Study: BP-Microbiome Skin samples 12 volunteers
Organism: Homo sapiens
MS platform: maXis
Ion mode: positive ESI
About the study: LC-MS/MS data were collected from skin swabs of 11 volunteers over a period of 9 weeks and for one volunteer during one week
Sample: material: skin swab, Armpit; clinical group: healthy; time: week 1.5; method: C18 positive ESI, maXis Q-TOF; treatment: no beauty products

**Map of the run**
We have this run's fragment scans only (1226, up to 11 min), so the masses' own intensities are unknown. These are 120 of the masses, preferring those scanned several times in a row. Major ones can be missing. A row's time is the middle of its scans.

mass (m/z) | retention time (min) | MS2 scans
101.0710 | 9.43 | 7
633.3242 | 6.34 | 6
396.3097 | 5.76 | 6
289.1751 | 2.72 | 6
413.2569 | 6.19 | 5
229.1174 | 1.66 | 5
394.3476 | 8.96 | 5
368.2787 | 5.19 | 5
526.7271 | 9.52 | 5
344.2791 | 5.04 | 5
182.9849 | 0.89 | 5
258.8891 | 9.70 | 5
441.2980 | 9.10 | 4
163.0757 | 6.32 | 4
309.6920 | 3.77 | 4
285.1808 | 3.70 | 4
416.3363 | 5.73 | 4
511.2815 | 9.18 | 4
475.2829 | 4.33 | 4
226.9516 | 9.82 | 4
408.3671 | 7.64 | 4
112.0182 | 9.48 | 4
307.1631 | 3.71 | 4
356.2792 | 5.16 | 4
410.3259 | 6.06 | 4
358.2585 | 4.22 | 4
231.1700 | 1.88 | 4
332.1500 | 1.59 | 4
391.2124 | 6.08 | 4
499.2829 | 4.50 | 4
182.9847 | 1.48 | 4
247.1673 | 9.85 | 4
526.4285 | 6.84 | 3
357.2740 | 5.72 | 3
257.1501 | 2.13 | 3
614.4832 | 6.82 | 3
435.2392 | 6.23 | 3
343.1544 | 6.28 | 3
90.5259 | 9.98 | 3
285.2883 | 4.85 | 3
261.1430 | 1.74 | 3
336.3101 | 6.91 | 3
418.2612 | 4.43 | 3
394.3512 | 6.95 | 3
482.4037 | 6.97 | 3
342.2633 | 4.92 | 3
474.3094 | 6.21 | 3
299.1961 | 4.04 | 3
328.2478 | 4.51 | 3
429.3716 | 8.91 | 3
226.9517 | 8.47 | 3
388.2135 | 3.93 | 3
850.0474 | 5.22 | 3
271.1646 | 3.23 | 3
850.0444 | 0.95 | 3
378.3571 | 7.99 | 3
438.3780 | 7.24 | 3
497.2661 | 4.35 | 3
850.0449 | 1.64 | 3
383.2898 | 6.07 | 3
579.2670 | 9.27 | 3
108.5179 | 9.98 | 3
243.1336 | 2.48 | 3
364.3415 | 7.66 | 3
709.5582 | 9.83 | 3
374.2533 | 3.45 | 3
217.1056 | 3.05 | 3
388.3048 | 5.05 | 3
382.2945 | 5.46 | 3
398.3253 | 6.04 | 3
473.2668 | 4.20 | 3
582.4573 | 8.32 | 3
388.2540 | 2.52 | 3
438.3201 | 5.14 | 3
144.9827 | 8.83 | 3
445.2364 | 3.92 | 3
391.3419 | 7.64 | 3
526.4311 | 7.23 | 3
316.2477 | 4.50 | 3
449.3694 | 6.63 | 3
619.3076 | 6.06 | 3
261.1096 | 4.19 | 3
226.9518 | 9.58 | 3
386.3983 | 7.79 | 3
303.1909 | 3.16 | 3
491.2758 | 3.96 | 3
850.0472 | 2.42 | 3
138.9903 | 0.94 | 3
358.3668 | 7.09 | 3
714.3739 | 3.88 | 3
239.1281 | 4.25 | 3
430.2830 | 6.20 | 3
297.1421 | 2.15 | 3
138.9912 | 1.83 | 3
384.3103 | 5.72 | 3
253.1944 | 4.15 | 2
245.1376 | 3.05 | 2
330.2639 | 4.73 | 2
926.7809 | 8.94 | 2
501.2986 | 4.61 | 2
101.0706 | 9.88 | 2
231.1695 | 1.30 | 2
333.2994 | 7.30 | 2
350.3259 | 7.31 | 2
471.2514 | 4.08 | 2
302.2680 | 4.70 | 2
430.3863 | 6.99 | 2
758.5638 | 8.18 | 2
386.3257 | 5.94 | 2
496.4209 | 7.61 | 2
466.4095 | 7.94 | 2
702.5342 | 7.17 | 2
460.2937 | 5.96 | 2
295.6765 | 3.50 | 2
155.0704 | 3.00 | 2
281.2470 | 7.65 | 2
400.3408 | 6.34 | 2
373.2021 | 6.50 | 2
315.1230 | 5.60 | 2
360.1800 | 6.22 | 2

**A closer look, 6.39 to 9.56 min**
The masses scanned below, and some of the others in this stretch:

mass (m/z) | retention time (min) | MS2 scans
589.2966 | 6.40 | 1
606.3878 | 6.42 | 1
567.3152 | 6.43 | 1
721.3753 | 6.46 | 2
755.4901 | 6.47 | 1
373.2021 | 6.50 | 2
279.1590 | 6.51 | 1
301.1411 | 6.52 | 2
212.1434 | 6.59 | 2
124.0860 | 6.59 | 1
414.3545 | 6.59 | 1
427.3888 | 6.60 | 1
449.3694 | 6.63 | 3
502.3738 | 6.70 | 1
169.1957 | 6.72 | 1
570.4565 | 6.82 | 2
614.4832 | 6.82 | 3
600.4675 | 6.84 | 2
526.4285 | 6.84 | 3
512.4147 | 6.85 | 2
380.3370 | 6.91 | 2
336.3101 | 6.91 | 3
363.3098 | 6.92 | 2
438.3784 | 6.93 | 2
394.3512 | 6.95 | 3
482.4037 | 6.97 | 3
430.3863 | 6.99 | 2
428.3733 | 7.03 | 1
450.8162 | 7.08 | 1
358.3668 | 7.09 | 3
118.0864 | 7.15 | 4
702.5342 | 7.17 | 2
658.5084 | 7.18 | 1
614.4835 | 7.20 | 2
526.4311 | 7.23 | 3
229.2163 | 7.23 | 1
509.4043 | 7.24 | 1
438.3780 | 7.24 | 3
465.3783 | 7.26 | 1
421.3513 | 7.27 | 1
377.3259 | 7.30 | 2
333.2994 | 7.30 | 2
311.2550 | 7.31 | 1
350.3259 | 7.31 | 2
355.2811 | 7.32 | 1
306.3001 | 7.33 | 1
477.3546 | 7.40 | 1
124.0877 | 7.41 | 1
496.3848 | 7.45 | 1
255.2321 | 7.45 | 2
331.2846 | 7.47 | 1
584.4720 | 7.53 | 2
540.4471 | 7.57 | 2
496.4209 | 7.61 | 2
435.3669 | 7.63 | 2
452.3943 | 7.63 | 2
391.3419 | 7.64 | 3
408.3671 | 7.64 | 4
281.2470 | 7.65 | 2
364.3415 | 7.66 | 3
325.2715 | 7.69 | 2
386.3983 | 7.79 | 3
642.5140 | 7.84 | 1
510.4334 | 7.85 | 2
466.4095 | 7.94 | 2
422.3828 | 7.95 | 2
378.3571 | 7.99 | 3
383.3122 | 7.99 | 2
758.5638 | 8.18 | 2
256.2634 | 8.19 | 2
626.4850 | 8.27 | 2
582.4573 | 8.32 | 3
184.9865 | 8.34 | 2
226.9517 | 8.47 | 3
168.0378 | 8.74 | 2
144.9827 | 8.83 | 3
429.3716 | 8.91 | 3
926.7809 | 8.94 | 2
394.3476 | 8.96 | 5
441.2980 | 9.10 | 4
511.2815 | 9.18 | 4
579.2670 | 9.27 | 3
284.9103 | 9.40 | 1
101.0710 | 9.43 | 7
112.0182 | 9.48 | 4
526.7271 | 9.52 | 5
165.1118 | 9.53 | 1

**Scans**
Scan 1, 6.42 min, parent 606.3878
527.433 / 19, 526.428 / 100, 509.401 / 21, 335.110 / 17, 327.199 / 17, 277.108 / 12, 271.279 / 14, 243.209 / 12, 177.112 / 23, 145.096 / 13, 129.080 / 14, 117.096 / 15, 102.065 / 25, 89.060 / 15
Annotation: Ion formula probably C27H60NO11S+. A better scan would help confirm this.

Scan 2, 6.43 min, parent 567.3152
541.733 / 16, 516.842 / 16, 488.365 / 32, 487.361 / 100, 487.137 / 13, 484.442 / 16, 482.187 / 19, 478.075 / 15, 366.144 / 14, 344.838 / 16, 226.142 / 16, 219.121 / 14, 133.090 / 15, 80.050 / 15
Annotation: Ion formula probably C25H52NaO10S+. A better scan would help confirm this. Some main peaks are unassigned, so the spectrum may be mixed.

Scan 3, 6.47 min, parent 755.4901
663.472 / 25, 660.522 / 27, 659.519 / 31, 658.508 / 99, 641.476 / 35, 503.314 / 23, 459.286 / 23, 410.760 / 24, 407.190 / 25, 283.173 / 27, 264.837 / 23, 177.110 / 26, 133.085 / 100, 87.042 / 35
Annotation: Unknown.

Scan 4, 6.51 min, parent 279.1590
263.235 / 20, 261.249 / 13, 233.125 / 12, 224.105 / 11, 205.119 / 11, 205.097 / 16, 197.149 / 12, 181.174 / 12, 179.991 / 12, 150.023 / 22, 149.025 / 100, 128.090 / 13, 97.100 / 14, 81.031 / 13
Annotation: Ion C16H23O4+, likely [M+H]+ of C16H22O4; structure open. Some main peaks are unassigned, so the spectrum may be mixed.

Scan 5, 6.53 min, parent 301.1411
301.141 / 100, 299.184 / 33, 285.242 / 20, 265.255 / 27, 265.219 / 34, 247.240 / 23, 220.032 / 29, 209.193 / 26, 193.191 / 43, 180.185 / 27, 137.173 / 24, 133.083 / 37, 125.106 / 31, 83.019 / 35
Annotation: Elutes with scan 4, and the two masses fit one molecule, C16H22O4, as [M+H]+ there and [M+Na]+ here. That would make the ion C16H22NaO4+.

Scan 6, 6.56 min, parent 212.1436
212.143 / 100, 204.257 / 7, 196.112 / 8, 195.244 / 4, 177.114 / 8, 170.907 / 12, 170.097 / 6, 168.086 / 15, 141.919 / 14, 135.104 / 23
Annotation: Ion C15H18N+, likely [M+H]+ of C15H17N; structure open.

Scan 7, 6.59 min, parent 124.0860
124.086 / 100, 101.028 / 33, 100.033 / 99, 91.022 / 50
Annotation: Ion formula probably C6H10N3+. A better scan would help confirm this.

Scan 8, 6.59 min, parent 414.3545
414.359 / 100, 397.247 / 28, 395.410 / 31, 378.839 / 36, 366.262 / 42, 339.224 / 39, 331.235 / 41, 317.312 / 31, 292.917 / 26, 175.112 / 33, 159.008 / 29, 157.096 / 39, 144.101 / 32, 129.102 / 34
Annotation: Ion formula probably C24H48NO4+. A better scan would help confirm this. Some main peaks are unassigned, so the spectrum may be mixed.

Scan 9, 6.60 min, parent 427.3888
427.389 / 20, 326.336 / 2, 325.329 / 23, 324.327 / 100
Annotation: Tentatively carboxymethyl-dimethyl-[3-(octadecanoylamino)propyl]azanium, CCCCCCCCCCCCCCCCCC(=O)NCCC[N+](C)(C)CC(=O)[O-] or a related isomer (C25H50N2O3, [M+H]+).
Annotated peaks: 324.327 = C21H42NO+; 427.389 = precursor

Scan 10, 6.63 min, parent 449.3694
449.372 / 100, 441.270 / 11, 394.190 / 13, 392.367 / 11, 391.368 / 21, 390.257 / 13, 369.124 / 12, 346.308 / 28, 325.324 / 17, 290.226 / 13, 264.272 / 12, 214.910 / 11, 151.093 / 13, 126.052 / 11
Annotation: Comes out with scan 9, and together they fit one molecule, C25H50N2O3, as [M+H]+ there and [M+Na]+ here. The ion is then C25H50N2NaO3+.

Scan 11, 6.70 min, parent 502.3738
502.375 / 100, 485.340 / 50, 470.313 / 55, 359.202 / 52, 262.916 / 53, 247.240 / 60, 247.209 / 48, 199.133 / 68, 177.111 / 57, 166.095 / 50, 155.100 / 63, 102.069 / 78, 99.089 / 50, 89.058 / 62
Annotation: Ion formula probably C27H52NO7+. Some main peaks are unassigned, so the spectrum may be mixed.

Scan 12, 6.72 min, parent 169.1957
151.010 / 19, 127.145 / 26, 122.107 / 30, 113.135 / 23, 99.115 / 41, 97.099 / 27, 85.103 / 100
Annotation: Ion formula probably C12H25+. A better scan would help confirm this. Some main peaks are unassigned, so the spectrum may be mixed.

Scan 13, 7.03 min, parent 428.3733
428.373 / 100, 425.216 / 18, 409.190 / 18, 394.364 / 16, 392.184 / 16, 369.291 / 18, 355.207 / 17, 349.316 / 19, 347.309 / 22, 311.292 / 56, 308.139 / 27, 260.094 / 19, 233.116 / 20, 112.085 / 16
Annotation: Ion formula probably C25H50NO4+. Some main peaks are unassigned, so the spectrum may be mixed.

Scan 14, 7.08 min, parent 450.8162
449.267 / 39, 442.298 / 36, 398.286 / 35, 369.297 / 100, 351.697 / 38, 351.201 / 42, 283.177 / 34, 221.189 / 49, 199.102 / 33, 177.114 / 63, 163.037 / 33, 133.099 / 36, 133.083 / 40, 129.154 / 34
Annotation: Unknown.

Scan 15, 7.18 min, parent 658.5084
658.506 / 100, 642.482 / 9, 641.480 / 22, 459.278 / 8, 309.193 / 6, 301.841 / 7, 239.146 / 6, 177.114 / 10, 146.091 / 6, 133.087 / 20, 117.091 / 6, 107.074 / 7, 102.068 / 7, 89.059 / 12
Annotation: Ion formula probably C33H72NO11+.
Annotated peaks: 89.059 = C4H9O2+; 117.091 = C6H13O2+; 133.087 = C6H13O3+; 459.278 = C20H43O11+; 641.480 = C33H69O11+; 658.506 = precursor

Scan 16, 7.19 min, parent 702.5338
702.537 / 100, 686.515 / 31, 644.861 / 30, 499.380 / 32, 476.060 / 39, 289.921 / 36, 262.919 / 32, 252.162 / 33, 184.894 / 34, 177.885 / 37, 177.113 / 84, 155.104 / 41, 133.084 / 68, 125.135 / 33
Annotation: Ion formula probably C35H76NO12+. A better scan would help confirm this. Some main peaks are unassigned, so the spectrum may be mixed.

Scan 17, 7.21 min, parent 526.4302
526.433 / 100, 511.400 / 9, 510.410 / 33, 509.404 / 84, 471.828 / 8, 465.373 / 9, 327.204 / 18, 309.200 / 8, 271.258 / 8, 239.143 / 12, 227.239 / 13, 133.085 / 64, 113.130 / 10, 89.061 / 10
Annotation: Ion C27H60NO8+, likely [M+NH4]+ of C27H56O8; structure open. Likely class: Organooxygen compounds. A better scan would help confirm this.
Ranked candidates for C27H56O8 [M+NH4]+: CCCCCCCCCCCCCOCCOCCOCCOCCOCCOCCOCCO 0.18; CC(C)CCCCCCCCCCOCCOCCOCCOCCOCCOCCOCCO 0.13; other 0.69
Annotated peaks: 327.204 = C14H31O8+; 509.404 = C27H57O8+; 526.433 = precursor

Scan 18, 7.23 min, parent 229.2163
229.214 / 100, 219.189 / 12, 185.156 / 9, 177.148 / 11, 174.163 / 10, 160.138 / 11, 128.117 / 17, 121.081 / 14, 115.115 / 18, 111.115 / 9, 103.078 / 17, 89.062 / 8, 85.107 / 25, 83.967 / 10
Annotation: The ion is C14H29O2+. A better scan would help confirm this. Some main peaks are unassigned, so the spectrum may be mixed.

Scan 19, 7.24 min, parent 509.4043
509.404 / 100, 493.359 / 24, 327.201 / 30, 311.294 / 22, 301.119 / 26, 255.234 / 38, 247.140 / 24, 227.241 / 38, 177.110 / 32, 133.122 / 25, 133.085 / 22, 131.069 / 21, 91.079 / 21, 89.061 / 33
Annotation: Appears at about the same time as scan 17, and together they fit one molecule, C27H56O8, as [M+NH4]+ there and [M+H]+ here. So this ion is probably C27H57O8+.

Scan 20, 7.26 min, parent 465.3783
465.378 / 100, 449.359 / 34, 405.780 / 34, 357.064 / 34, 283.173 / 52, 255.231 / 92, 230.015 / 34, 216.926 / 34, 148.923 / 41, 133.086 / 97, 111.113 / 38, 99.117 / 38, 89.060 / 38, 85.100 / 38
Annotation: Fragments with one fitting formula: 99.117 C7H15+, 89.060 C4H9O2+, 85.100 C6H13+. Possible markers: 89.060 (polyethylene glycol unit).

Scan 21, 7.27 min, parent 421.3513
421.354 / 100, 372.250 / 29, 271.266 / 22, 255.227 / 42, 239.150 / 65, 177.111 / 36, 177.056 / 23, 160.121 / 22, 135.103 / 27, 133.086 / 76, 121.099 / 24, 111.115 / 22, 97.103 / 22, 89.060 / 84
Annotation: Ion formula probably C23H49O6+. Some main peaks are unassigned, so the spectrum may be mixed.

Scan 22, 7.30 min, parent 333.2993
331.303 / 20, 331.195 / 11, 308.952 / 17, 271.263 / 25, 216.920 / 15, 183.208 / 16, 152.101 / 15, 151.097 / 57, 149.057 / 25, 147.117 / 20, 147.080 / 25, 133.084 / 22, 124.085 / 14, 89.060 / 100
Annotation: Tentatively 2-[2-(2-tridecoxyethoxy)ethoxy]ethanol, CCCCCCCCCCCCCOCCOCCOCCO or a related isomer (C19H40O4, [M+H]+).
Annotated peaks: 147.117 = C11H15+; 151.097 = C6H15O4+; 271.263 = C17H35O2+

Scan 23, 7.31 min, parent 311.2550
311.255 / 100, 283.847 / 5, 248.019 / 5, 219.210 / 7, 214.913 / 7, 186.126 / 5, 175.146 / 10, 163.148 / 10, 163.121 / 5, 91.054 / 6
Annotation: The ion is C17H36NaO3+. This ion alone may not settle the call.

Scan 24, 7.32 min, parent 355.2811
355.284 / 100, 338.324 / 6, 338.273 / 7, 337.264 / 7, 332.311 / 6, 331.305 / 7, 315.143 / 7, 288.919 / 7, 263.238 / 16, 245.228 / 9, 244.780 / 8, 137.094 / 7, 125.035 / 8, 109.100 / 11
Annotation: Comes out with scan 22, and together they fit one molecule, C19H40O4, as [M+H]+ there and [M+Na]+ here. Without that clue: Ion formula probably C21H39O4+. A better scan would help confirm this.

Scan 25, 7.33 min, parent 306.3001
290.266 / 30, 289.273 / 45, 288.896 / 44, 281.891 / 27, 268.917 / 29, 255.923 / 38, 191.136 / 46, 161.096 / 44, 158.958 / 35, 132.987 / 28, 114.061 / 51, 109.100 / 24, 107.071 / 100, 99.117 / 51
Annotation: The ion is C17H40NO3+. A better scan would help confirm this.

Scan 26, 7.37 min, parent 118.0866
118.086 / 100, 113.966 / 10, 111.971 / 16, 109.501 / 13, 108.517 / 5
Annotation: Ion formula probably C5H12NO2+.

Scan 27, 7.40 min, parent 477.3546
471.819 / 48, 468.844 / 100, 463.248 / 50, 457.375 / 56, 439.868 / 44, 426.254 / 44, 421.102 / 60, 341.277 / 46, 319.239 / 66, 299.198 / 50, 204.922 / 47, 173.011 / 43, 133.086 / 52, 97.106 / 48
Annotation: Ion formula probably C29H49O5+. A better scan would help confirm this. Some main peaks are unassigned, so the spectrum may be mixed.

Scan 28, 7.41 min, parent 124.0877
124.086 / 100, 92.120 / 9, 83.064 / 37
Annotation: Ion formula probably C6H10N3+. May be an in-source fragment.

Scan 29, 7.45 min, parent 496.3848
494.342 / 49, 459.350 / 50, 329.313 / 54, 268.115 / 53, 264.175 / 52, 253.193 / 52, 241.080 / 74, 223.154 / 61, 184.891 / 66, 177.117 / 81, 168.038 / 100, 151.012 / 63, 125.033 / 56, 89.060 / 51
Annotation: Fragments with one fitting formula: 89.060 C4H9O2+. Possible markers: 89.060 (polyethylene glycol unit).

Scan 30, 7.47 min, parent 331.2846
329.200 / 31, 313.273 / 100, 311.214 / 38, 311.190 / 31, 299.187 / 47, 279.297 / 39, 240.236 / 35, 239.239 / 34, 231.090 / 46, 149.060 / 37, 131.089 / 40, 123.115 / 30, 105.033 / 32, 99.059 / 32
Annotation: Ion C19H39O4+, likely [M+H]+ of C19H38O4; structure open. Some main peaks are unassigned, so the spectrum may be mixed.

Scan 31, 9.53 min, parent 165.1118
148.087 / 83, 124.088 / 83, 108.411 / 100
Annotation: Ion formula probably C8H13N4+.
Annotated peaks: 124.088 = C6H10N3+; 148.087 = C8H10N3+

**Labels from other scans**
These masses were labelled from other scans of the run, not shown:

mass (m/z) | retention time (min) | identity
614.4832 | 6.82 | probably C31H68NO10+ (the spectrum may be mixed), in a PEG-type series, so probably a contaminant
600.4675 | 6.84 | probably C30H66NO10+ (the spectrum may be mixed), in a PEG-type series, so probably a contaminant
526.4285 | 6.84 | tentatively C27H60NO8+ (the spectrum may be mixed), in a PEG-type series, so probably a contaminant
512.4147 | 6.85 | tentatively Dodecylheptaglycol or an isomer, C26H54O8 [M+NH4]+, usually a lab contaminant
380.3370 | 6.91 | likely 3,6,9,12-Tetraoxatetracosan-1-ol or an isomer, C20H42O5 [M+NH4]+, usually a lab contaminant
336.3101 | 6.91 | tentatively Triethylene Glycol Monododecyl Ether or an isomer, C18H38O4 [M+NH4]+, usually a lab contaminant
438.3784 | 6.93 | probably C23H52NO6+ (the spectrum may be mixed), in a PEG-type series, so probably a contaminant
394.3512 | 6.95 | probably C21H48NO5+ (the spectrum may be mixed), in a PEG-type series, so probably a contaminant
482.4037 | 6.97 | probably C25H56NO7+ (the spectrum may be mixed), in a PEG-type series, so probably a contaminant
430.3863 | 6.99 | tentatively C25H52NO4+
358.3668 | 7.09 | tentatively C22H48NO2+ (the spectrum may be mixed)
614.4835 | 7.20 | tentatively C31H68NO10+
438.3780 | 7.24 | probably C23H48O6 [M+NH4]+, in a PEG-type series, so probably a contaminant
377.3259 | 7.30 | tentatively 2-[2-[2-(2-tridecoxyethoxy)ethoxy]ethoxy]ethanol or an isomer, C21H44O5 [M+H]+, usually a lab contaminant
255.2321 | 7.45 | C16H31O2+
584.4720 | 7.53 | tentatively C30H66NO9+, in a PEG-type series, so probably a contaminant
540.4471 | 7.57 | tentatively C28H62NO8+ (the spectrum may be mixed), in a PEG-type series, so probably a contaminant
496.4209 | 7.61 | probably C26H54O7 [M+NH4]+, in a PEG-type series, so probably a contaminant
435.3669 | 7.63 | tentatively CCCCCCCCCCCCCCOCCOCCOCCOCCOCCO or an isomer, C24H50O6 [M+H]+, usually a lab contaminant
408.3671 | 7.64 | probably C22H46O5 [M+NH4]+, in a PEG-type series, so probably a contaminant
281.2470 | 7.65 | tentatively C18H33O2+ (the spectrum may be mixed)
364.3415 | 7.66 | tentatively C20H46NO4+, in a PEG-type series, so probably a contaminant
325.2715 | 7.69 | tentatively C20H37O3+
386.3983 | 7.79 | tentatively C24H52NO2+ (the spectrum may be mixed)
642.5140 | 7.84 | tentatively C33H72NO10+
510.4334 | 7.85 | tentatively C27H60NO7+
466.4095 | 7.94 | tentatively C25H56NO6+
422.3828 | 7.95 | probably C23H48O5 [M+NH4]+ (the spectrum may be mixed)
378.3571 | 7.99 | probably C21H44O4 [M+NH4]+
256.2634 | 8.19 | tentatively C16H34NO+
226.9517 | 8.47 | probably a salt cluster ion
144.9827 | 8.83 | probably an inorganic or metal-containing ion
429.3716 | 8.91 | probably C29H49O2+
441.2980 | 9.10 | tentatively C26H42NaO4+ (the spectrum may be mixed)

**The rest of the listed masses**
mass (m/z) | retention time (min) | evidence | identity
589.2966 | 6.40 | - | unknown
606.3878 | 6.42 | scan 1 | tentatively C27H60NO11S+, in a PEG-type series, so probably a contaminant
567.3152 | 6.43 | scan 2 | tentatively C25H52NaO10S+ (the spectrum may be mixed)
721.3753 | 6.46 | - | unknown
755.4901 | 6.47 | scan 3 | unknown
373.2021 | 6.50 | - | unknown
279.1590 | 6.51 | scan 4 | probably C16H22O4 [M+H]+ (the spectrum may be mixed)
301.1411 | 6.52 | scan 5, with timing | probably [M+Na]+ of the molecule that gives 279.1590 (C16H22O4)
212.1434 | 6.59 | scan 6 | probably C15H17N [M+H]+
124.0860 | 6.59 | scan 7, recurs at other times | tentatively C6H10N3+ (perhaps background, or a peak's tail)
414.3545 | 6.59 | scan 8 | tentatively C24H48NO4+ (the spectrum may be mixed)
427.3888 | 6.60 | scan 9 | tentatively carboxymethyl-dimethyl-[3-(octadecanoylamino)propyl]azanium or an isomer, C25H50N2O3 [M+H]+, usually a lab contaminant
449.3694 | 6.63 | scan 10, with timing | probably [M+Na]+ of the molecule that gives 427.3888 (C25H50N2O3), usually a lab contaminant
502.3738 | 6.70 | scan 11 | tentatively C27H52NO7+ (the spectrum may be mixed)
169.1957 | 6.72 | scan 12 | tentatively C12H25+ (the spectrum may be mixed)
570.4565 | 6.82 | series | probably a PEG-type polymer or detergent, in a series with steps of C2H4O
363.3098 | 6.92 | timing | probably [M+H]+ of the molecule that gives 380.3370 (likely 3,6,9,12-Tetraoxatetracosan-1-ol or an isomer), usually a lab contaminant
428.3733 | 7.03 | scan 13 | tentatively C25H50NO4+ (the spectrum may be mixed)
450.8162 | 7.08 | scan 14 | unknown
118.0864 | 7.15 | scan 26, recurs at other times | tentatively C5H12NO2+ (perhaps background, or a peak's tail)
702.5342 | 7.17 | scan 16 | tentatively C35H76NO12+ (the spectrum may be mixed)
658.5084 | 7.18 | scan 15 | tentatively C33H72NO11+
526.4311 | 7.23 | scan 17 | probably C27H56O8 [M+NH4]+, in a PEG-type series, so probably a contaminant
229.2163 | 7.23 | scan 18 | probably C14H29O2+ (the spectrum may be mixed)
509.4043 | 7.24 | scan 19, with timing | probably [M+H]+ of the molecule that gives 526.4311 (C27H56O8), in a PEG-type series, so probably a contaminant
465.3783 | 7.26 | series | probably a PEG-type polymer or detergent, in a series with steps of C2H4O
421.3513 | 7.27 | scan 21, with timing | probably [M+H]+ of the molecule that gives 438.3780 (C23H48O6), in a PEG-type series, so probably a contaminant
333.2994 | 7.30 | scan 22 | tentatively 2-[2-(2-tridecoxyethoxy)ethoxy]ethanol or an isomer, C19H40O4 [M+H]+, usually a lab contaminant
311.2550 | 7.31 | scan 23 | probably C17H36NaO3+
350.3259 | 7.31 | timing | probably [M+NH4]+ of the molecule that gives 333.2994 (tentatively 2-[2-(2-tridecoxyethoxy)ethoxy]ethanol or an isomer), usually a lab contaminant
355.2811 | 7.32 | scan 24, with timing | tentatively C21H39O4+, though it may just be [M+Na]+ of the molecule that gives 333.2994 (tentatively 2-[2-(2-tridecoxyethoxy)ethoxy]ethanol or an isomer), usually a lab contaminant
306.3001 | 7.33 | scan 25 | probably C17H40NO3+, in a PEG-type series, so probably a contaminant
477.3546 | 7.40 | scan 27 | tentatively C29H49O5+ (the spectrum may be mixed)
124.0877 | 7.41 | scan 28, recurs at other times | tentatively C6H10N3+ (perhaps background, or a peak's tail)
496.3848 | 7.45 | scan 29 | unknown
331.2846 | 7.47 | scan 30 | probably C19H38O4 [M+H]+ (the spectrum may be mixed)
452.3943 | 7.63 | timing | probably [M+NH4]+ of the molecule that gives 435.3669 (tentatively CCCCCCCCCCCCCCOCCOCCOCCOCCOCCO or an isomer), usually a lab contaminant
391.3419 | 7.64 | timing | probably [M+H]+ of the molecule that gives 408.3671 (C22H46O5), in a PEG-type series, so probably a contaminant
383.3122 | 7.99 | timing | probably [M+Na]+ of the molecule that gives 378.3571 (C21H44O4)
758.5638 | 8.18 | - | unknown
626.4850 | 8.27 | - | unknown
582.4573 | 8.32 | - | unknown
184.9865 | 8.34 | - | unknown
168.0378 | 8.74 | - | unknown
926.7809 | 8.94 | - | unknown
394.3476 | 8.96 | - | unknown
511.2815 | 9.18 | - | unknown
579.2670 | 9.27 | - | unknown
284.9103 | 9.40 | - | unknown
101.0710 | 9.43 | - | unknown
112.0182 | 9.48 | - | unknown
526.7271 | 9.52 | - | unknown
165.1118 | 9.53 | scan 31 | tentatively C8H13N4+

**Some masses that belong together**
- At 6.51 min, 2 masses probably come from one molecule, C16H22O4: 279.1590 [M+H]+ and 301.1411 [M+Na]+.
- At 6.60 min, 2 masses probably come from one molecule, tentatively carboxymethyl-dimethyl-[3-(octadecanoylamino)propyl]azanium or an isomer (C25H50N2O3), usually a lab contaminant: 427.3888 [M+H]+ and 449.3694 [M+Na]+.
- At 6.91 min, 2 masses probably come from one molecule, likely 3,6,9,12-Tetraoxatetracosan-1-ol or an isomer (C20H42O5), usually a lab contaminant: 380.3370 [M+NH4]+ and 363.3098 [M+H]+.
- At 7.23 min, 2 masses probably come from one molecule, C27H56O8, in a PEG-type series, so probably a contaminant: 526.4311 [M+NH4]+ and 509.4043 [M+H]+.
- At 7.24 min, 2 masses probably come from one molecule, C23H48O6, in a PEG-type series, so probably a contaminant: 438.3780 [M+NH4]+ and 421.3513 [M+H]+.
- At 7.30 min, 2 masses probably come from one molecule, tentatively 2-[2-(2-tridecoxyethoxy)ethoxy]ethanol or an isomer (C19H40O4), usually a lab contaminant: 333.2994 [M+H]+ and 350.3259 [M+NH4]+.
- At 7.63 min, 2 masses probably come from one molecule, tentatively CCCCCCCCCCCCCCOCCOCCOCCOCCOCCO or an isomer (C24H50O6), usually a lab contaminant: 435.3669 [M+H]+ and 452.3943 [M+NH4]+.
- At 7.64 min, 2 masses probably come from one molecule, C22H46O5, in a PEG-type series, so probably a contaminant: 408.3671 [M+NH4]+ and 391.3419 [M+H]+.
- At 7.99 min, 2 masses probably come from one molecule, C21H44O4: 378.3571 [M+NH4]+ and 383.3122 [M+Na]+.